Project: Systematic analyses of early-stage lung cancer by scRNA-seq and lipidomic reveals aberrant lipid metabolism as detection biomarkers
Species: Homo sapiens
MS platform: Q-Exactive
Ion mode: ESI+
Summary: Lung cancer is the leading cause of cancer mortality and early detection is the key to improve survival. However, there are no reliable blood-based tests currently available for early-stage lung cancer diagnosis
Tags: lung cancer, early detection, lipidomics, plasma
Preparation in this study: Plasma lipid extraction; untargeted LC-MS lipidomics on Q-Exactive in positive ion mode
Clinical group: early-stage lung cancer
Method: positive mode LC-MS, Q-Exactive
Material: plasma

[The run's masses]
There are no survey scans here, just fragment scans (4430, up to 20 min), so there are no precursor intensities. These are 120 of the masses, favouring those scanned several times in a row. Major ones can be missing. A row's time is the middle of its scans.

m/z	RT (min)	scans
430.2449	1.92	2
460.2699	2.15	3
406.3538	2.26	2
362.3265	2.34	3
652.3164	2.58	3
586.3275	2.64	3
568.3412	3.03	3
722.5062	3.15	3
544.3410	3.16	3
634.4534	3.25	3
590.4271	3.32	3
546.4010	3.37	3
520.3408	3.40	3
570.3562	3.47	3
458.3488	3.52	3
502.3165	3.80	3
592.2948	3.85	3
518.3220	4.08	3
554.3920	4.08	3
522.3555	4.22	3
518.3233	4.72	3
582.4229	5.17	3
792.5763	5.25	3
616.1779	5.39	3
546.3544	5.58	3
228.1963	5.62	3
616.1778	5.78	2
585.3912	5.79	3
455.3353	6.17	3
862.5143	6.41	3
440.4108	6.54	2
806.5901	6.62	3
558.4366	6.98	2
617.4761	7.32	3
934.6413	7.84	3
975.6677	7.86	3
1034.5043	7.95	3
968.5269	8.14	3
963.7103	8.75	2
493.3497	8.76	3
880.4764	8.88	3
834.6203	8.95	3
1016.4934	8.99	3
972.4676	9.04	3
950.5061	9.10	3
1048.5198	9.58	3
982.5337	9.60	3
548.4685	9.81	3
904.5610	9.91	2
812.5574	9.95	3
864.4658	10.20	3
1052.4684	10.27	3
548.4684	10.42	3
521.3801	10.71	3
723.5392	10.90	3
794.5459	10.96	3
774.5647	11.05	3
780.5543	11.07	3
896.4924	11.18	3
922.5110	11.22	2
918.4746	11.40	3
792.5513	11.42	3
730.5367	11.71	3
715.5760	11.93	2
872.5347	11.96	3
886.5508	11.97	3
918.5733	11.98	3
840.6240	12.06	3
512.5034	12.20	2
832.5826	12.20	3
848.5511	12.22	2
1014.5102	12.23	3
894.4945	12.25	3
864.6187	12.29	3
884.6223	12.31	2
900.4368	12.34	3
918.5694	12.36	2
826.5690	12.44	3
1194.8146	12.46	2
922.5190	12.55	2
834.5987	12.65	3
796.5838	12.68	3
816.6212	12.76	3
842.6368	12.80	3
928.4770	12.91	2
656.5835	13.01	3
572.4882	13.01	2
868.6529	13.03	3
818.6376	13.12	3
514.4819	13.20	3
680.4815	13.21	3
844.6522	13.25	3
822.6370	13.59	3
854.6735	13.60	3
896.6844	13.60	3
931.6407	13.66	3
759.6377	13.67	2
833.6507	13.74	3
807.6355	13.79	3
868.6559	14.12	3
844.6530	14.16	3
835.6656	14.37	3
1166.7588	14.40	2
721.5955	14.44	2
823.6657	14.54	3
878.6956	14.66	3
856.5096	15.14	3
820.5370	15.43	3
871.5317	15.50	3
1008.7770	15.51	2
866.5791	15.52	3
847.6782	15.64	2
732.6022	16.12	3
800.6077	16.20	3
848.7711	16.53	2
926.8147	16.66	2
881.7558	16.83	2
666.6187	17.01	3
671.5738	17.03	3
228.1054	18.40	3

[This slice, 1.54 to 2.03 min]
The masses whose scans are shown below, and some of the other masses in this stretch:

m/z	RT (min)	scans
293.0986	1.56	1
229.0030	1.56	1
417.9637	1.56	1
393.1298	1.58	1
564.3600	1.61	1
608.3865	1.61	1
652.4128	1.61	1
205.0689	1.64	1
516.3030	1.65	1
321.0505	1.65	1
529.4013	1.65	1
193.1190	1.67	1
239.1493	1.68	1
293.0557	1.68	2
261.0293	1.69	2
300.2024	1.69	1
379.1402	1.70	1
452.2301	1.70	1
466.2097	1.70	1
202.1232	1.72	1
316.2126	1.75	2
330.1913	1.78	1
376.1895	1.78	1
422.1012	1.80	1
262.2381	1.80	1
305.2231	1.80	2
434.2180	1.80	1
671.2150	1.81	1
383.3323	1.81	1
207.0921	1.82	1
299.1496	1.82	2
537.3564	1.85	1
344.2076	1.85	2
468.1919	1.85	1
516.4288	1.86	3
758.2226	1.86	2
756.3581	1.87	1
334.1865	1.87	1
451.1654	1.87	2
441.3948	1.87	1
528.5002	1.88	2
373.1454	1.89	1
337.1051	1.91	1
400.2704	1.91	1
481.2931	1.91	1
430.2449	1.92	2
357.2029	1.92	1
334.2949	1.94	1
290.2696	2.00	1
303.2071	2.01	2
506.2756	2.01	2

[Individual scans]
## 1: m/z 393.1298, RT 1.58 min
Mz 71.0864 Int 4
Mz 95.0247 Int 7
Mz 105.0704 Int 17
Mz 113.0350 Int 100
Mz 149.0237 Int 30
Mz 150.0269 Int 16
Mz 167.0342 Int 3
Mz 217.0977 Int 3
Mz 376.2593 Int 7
C18H21N2O8+; most likely C18H20N2O8 as [M+H]+. No structure assigned. Estimated probability 0.95.
Ranked candidates for C18H20N2O8 [M+H]+: CC(c1ccccc1)n1cncc1C(=O)OC1OC(C(=O)O)C(O)C(O)C1O (in silico) 14% | other 86%
Assigned peaks: m/z 71.0864 C5H11+ | m/z 95.0247 C4H3N2O+ | m/z 105.0704 C8H9+ | m/z 113.0350 C4H5N2O2+ | m/z 149.0237 C8H5O3+

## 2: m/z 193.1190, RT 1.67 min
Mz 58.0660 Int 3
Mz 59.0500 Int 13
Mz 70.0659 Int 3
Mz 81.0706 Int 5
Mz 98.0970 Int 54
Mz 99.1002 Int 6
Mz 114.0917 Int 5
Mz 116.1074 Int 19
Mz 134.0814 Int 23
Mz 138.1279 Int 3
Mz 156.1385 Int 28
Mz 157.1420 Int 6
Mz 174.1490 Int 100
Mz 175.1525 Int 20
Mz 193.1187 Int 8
C7H17N2O4+; most likely C7H16N2O4 as [M+H]+. No structure assigned.

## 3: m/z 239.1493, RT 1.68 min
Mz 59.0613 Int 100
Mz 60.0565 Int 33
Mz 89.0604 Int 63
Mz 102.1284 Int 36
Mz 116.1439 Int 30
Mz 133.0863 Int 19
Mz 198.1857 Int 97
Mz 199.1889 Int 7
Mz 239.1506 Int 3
The ion is C11H19N4O2+. Possibly formed in the source. Estimated probability 0.94.
Assigned peaks: m/z 59.0613 C2H7N2+ loss of C9H12N2O2 | m/z 102.1284 C6H16N+ loss of C5H3N3O2 | m/z 239.1506 C11H19N4O2+ precursor

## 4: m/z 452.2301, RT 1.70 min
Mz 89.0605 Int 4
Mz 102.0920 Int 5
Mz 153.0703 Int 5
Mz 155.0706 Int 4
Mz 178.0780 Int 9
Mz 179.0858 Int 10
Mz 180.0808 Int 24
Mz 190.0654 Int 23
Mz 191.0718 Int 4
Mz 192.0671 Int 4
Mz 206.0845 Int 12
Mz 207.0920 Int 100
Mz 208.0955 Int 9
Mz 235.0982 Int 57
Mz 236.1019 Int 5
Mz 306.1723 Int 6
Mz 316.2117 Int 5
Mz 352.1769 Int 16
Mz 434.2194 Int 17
Formula C24H29N5O4, ion [M+H]+. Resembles Valeryl-4-hydroxyvalsartan (c1(-c2ccccc2-c2nn[nH]n2)ccc(CN(C(=O)CCC(C)O)C(C(=O)O)C(C)C)cc1) but not peak for peak; possibly an isomer. Belongs to Carboxylic acids and derivatives.
Assigned peaks: m/z 153.0703 C12H9+ | m/z 179.0858 C14H11+ | m/z 180.0808 C13H10N+ | m/z 190.0654 C14H8N+ | m/z 191.0718 C11H11O3+ | m/z 206.0845 C14H10N2+• | m/z 207.0920 C14H11N2+

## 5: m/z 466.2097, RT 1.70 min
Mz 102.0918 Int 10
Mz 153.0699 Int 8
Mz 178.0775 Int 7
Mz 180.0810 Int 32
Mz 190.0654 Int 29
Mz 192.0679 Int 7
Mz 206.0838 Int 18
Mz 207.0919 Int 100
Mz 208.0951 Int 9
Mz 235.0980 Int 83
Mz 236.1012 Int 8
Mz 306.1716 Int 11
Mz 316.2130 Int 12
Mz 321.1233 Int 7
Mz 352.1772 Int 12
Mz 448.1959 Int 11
C24H28N5O5+; most likely C24H27N5O5 as [M+H]+. No structure assigned. Estimated probability 0.95. Likely class: Carboxylic acids and derivatives.
Ranked candidates for C24H27N5O5 [M+H]+: CC(C)C(C(=O)O)N(Cc1ccc(-c2ccccc2-c2nn[nH]n2)cc1)C(=O)CCCC(=O)O (in silico) 22% | other 78%
Assigned peaks: m/z 102.0918 C5H12NO+ | m/z 153.0699 C12H9+ | m/z 180.0810 C13H10N+ | m/z 190.0654 C14H8N+ | m/z 206.0838 C11H12NO3+ | m/z 207.0919 C14H11N2+ | m/z 352.1772 C19H22N5O2+ loss of C5H6O3

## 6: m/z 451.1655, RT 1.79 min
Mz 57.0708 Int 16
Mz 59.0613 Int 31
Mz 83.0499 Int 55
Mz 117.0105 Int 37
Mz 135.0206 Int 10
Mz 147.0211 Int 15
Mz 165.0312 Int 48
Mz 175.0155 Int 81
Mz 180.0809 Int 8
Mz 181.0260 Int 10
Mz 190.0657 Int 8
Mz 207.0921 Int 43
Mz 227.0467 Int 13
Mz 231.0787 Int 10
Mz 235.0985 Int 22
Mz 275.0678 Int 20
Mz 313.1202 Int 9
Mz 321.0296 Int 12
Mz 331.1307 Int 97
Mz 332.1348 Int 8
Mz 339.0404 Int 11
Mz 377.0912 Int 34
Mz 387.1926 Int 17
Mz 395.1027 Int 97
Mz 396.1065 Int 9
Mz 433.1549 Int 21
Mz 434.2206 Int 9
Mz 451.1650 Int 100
Ion formula probably C19H33O8P2+. Estimated probability 0.61.
Assigned peaks: m/z 57.0708 C4H9+ | m/z 83.0499 C5H7O+ | m/z 135.0206 C4H8O3P+ | m/z 147.0211 C5H8O3P+ | m/z 165.0312 C5H10O4P+ | m/z 175.0155 C6H8O4P+ | m/z 181.0260 C5H10O5P+ | m/z 227.0467 C10H12O4P+ | m/z 231.0787 C10H16O4P+ | m/z 235.0985 C13H15O4+ | m/z 313.1202 C15H22O5P+ loss of C4H11O3P | m/z 321.0296 C11H15O7P2+ loss of C8H18O | m/z 339.0404 C11H17O8P2+ loss of C8H16 | m/z 377.0912 C15H23O7P2+ loss of C4H10O | m/z 395.1027 C15H25O8P2+ loss of C4H8 | m/z 433.1549 C19H31O7P2+ loss of H2O | m/z 451.1650 C19H33O8P2+ precursor

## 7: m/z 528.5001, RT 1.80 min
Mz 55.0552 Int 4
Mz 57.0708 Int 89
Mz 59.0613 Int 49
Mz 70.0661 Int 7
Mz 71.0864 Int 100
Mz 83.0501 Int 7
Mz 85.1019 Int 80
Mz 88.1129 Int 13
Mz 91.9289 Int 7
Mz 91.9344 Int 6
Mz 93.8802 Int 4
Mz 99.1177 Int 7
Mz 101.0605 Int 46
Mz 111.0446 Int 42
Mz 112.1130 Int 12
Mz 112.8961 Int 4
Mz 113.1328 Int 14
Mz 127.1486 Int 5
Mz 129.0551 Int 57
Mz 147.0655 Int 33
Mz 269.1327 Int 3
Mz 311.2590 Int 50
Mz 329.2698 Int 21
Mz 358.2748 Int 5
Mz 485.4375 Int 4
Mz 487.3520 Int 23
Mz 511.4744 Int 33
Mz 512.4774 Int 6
C32H66NO4+; most likely C32H62O4 as [M+NH4]+. No structure assigned. Estimated probability 0.88. Likely class: Fatty Acyls.
Ranked candidates for C32H62O4 [M+NH4]+: bis(11-methyldodecyl) hexanedioate, CC(C)CCCCCCCCCCOC(=O)CCCCC(=O)OCCCCCCCCCCC(C)C 16% | ditridecyl hexanedioate, CCCCCCCCCCCCCOC(=O)CCCCC(=O)OCCCCCCCCCCCCC 12% | other 72%
Assigned peaks: m/z 55.0552 C4H7+ | m/z 57.0708 C4H9+ | m/z 71.0864 C5H11+ | m/z 83.0501 C5H7O+ | m/z 85.1019 C6H13+ | m/z 99.1177 C7H15+ | m/z 101.0605 C5H9O2+ | m/z 111.0446 C6H7O2+ | m/z 113.1328 C8H17+ | m/z 127.1486 C9H19+ | m/z 129.0551 C6H9O3+ | m/z 147.0655 C6H11O4+ | m/z 329.2698 C19H37O4+ loss of C13H29N | m/z 511.4744 C32H63O4+ loss of NH3

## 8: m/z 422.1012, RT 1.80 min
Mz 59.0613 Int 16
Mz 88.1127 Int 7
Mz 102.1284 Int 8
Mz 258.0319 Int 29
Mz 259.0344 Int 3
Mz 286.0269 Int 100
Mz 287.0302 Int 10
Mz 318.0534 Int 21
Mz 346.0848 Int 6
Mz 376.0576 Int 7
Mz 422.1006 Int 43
C20H20ClNO7, seen as [M+H]+; assigned to O-Des[2-aminoethyl]-O-carboxymethyl dehydroamlodipine, CCOC(=O)c1c(COCC(=O)O)nc(C)c(C(=O)OC)c1-c1ccccc1Cl. Estimated probability 0.92. Likely class: Benzene and substituted derivatives.
Ranked candidates for C20H20ClNO7 [M+H]+: O-Des[2-aminoethyl]-O-carboxymethyl dehydroamlodipine, CCOC(=O)c1c(COCC(=O)O)nc(C)c(C(=O)OC)c1-c1ccccc1Cl 92% | other 8%
Assigned peaks: m/z 88.1127 C5H14N+ | m/z 258.0319 C14H9ClNO2+ loss of C6H12O5 | m/z 286.0269 C15H9ClNO3+ loss of C5H12O4 | m/z 318.0534 C16H13ClNO4+ loss of C4H8O3 | m/z 346.0848 C18H17ClNO4+ (*Cc1nc(C)c(C(=O)OC)c(-c2ccccc2Cl)c1C(=O)OCC) | m/z 376.0576 C18H15ClNO6+ loss of C2H6O | m/z 422.1006 C20H21ClNO7+ precursor

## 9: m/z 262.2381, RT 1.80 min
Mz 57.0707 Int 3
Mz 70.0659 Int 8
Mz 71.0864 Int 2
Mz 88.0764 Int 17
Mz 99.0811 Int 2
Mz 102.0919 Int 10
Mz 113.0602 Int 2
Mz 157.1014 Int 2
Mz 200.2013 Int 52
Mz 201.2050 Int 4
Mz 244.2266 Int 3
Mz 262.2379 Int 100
[M+H]+ of C14H31NO3; best candidate, uncertain: 2-[2-(2-hydroxyethoxy)ethyl-octylamino]ethanol, CCCCCCCCN(CCO)CCOCCO. Estimated probability 0.70. Likely class: Organonitrogen compounds.
Ranked candidates for C14H31NO3 [M+H]+: 2-[2-(2-hydroxyethoxy)ethyl-octylamino]ethanol, CCCCCCCCN(CCO)CCOCCO 70% | other 30%
Assigned peaks: m/z 57.0707 C4H9+ | m/z 70.0659 C4H8N+ | m/z 71.0864 C5H11+ loss of C9H21NO3 | m/z 88.0764 C4H10NO+ loss of C10H22O2 | m/z 99.0811 C6H11O+ | m/z 102.0919 C5H12NO+ loss of C9H20O2 | m/z 200.2013 C12H26NO+ loss of C2H6O2 | m/z 244.2266 C14H30NO2+ loss of H2O | m/z 262.2379 C14H32NO3+ precursor

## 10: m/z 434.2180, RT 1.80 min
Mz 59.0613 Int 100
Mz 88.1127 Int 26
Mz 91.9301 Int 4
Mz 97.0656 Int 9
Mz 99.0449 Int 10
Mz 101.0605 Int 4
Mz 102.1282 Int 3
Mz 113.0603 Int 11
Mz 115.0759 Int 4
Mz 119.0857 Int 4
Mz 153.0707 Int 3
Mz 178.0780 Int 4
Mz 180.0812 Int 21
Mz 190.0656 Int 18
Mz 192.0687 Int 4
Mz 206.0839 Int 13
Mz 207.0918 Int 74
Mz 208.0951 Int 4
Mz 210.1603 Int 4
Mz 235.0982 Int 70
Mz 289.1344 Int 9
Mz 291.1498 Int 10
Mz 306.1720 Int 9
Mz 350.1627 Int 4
Ion formula probably C24H28N5O3+. Estimated probability 0.58.
Assigned peaks: m/z 59.0613 C2H7N2+ | m/z 88.1127 C5H14N+ | m/z 97.0656 C6H9O+ | m/z 99.0449 C5H7O2+ | m/z 113.0603 C6H9O2+ | m/z 115.0759 C6H11O2+ | m/z 180.0812 C13H10N+ | m/z 190.0656 C14H8N+ | m/z 206.0839 C14H10N2+• | m/z 207.0918 C14H11N2+ | m/z 235.0982 C14H11N4+ loss of C10H17NO3 | m/z 289.1344 C19H17N2O+ loss of C5H11N3O2 | m/z 291.1498 C19H19N2O+ loss of C5H9N3O2 | m/z 306.1720 C18H20N5+ loss of C6H8O3 | m/z 350.1627 C19H20N5O2+ loss of C5H8O

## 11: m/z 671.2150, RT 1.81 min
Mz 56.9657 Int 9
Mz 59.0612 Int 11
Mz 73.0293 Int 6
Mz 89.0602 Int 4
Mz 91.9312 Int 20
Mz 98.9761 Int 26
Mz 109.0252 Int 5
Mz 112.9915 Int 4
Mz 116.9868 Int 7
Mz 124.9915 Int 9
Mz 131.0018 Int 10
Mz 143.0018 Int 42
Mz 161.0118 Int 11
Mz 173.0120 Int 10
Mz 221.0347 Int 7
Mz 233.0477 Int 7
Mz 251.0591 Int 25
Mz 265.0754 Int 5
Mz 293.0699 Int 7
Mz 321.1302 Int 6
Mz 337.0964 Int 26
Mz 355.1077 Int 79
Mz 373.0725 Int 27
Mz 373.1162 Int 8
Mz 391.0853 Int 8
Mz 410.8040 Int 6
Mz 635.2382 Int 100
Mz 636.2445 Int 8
Neutral losses: HCl to 635.2382. Small ions: 73.0293 C3H5O2+, 59.0612 C2H7N2+.

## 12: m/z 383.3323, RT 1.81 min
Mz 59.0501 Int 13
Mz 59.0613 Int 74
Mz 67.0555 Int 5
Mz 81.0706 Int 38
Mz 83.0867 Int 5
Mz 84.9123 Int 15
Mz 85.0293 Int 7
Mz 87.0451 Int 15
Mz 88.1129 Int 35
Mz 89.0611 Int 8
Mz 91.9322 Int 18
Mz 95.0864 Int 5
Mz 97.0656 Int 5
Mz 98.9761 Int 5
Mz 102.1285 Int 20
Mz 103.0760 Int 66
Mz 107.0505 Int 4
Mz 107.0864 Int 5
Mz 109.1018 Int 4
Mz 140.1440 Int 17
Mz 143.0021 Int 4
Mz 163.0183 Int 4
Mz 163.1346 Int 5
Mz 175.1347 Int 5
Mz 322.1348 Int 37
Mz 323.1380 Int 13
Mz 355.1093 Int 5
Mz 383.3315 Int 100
Ion formula probably C27H43O+. The call may need more than this one scan. Some main peaks are unassigned, so the spectrum may be mixed.

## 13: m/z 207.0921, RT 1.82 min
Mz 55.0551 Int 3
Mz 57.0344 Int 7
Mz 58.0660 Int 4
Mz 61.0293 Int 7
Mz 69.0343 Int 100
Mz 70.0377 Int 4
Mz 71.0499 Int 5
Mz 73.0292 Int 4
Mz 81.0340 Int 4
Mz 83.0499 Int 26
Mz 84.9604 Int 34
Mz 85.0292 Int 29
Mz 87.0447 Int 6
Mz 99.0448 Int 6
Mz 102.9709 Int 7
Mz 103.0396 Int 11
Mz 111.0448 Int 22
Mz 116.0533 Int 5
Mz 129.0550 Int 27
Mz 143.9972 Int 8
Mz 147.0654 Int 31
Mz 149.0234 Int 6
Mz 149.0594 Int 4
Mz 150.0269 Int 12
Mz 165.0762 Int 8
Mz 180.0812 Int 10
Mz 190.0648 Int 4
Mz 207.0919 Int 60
Ion formula probably C14H11N2+. The call may need more than this one scan. Some main peaks are unassigned, so the spectrum may be mixed.

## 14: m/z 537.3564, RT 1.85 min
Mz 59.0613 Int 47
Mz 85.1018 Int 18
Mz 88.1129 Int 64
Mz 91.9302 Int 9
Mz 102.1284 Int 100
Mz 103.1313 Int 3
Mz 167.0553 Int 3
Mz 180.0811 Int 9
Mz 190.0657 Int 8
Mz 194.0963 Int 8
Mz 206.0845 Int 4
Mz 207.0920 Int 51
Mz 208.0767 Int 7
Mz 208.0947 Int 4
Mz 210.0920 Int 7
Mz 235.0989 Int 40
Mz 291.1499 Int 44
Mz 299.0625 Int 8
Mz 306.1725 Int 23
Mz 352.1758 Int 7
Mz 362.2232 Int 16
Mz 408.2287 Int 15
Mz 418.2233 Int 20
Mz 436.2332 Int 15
The ion is C29H54KO6+. Another ion of the same compound would help confirm this. Some main peaks are unassigned, so the spectrum may be mixed.

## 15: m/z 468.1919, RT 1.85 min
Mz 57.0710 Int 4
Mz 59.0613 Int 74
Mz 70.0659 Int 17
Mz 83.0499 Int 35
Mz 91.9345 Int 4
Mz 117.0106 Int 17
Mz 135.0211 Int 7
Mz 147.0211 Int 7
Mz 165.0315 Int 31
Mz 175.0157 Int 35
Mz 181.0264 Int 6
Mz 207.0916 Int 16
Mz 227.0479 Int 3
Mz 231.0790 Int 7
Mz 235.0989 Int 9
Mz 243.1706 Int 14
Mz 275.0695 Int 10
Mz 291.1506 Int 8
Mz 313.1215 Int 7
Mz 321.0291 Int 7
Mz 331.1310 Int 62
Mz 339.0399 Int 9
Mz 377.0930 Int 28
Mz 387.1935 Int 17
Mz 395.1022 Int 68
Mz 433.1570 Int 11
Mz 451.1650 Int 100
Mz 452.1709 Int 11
Ranked ion formulas (unconfirmed): C20H30N5O6S+ 0.24; C21H31N3O7P+ 0.16; C23H27ClN7O2+ 0.08. Neutral losses: NH3 to 451.1650, H2O + NH3 to 433.1570. Small ions: 70.0659 C4H8N+, 59.0613 C2H7N2+. Possible markers: 70.0659 (proline immonium).

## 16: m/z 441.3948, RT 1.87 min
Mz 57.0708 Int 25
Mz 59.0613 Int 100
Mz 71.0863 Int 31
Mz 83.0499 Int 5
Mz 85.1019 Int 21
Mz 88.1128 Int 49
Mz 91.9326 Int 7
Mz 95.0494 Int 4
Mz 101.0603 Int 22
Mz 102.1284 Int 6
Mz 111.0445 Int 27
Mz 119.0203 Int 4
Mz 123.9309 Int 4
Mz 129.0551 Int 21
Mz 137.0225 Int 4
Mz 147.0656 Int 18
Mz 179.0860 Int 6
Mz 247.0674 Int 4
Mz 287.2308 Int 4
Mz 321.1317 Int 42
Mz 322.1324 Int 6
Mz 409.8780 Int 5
C27H53O4+; most likely C27H52O4 as [M+H]+. No structure assigned. Some main peaks are unassigned, so the spectrum may be mixed.

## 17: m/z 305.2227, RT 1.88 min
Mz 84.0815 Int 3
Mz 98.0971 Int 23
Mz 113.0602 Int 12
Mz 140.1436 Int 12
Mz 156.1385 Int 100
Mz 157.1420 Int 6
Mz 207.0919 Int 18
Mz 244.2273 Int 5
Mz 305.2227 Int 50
C18H29N2O2+; most likely C18H28N2O2 as [M+H]+. No structure assigned. Estimated probability 0.92.
Assigned peaks: m/z 98.0971 C6H12N+ | m/z 113.0602 C6H9O2+ loss of C12H20N2 | m/z 140.1436 C9H18N+ loss of C9H11NO2 | m/z 156.1385 C9H18NO+ loss of C9H11NO | m/z 305.2227 C18H29N2O2+ precursor

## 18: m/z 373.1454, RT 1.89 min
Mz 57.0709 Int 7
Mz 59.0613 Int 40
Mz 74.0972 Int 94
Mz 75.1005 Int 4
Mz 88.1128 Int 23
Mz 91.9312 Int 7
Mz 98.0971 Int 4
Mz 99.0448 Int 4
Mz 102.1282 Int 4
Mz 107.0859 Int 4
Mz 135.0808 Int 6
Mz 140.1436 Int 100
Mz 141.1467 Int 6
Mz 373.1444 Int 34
Ranked ion formulas (unconfirmed): C12H25N2O11+ 0.19. Small ions: 140.1436 C9H18N+, 88.1128 C5H14N+, 74.0972 C4H12N+, 59.0613 C2H7N2+, 57.0709 C4H9+.

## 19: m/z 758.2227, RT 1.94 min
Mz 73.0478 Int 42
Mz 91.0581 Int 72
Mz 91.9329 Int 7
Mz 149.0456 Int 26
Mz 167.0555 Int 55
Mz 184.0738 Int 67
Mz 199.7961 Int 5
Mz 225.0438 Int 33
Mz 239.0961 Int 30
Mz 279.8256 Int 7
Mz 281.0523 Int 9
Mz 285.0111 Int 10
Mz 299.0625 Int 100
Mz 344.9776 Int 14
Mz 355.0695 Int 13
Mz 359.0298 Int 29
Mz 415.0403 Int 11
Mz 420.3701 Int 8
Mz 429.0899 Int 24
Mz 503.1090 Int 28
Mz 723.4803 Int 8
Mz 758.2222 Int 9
Likely siloxane background ion. Estimated probability 0.95.

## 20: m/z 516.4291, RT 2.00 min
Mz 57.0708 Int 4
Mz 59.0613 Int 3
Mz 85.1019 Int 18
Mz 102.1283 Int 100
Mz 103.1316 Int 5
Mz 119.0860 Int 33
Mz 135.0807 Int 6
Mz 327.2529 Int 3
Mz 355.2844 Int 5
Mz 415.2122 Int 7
Ion formula probably C29H58NO6+. Estimated probability 0.87. Likely class: Glycerolipids. A better scan would help confirm this.
Assigned peaks: m/z 85.1019 C6H13+ | m/z 119.0860 C9H11+ | m/z 135.0807 C9H11O+ | m/z 355.2844 C21H39O4+ loss of C8H19NO2

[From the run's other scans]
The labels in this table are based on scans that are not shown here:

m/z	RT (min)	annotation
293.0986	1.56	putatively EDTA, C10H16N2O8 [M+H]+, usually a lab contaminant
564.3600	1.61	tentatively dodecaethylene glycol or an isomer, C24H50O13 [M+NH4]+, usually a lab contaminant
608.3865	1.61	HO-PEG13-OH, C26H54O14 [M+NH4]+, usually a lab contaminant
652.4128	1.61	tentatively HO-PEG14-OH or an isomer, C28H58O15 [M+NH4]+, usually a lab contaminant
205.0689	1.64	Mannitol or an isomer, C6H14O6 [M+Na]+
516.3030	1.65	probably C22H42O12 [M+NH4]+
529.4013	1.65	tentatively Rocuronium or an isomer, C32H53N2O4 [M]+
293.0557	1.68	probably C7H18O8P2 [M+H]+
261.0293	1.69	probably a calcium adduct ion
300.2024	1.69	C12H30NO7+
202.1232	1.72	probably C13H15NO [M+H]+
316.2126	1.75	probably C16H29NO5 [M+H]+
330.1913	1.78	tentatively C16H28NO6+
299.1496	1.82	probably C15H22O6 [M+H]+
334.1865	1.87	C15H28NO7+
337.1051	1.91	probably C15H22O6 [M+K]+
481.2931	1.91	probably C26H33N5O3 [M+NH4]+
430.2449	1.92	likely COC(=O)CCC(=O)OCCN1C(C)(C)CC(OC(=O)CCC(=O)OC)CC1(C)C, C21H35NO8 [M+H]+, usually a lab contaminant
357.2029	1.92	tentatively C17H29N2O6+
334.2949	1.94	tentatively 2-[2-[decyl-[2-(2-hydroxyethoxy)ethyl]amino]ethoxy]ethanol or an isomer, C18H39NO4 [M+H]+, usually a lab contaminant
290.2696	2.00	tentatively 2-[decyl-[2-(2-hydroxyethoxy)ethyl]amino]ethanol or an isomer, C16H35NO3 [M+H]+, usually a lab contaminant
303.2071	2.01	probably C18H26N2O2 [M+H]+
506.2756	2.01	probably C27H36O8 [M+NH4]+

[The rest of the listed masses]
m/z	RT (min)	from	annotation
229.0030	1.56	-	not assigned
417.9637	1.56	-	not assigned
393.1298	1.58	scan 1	probably C18H20N2O8 [M+H]+
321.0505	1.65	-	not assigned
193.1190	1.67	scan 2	probably C7H16N2O4 [M+H]+
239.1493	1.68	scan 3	probably C11H19N4O2+
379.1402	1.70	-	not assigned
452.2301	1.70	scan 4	tentatively Valeryl-4-hydroxyvalsartan or an isomer, C24H29N5O4 [M+H]+
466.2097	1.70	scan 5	probably C24H27N5O5 [M+H]+
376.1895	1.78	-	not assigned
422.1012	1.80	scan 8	O-Des[2-aminoethyl]-O-carboxymethyl dehydroamlodipine, C20H20ClNO7 [M+H]+
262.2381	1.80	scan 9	tentatively 2-[2-(2-hydroxyethoxy)ethyl-octylamino]ethanol, C14H31NO3 [M+H]+, usually a lab contaminant
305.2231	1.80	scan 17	probably C18H28N2O2 [M+H]+
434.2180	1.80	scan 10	tentatively C24H28N5O3+
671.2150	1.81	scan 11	not assigned
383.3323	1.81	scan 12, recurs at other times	tentatively C27H43O+ (the spectrum may be mixed) (perhaps background, or a peak's tail)
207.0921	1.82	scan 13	tentatively C14H11N2+ (the spectrum may be mixed)
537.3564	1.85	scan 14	probably C29H54KO6+ (the spectrum may be mixed)
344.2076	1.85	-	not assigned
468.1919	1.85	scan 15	not assigned
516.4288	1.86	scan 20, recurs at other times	tentatively C29H58NO6+ (perhaps background, or a peak's tail)
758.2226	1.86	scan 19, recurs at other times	probably a siloxane background ion (perhaps background, or a peak's tail)
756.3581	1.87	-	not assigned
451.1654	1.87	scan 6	tentatively C19H33O8P2+
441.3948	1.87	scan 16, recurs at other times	probably C27H52O4 [M+H]+ (the spectrum may be mixed) (perhaps background, or a peak's tail)
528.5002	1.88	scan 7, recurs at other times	probably C32H62O4 [M+NH4]+ (perhaps background, or a peak's tail)
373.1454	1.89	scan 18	not assigned
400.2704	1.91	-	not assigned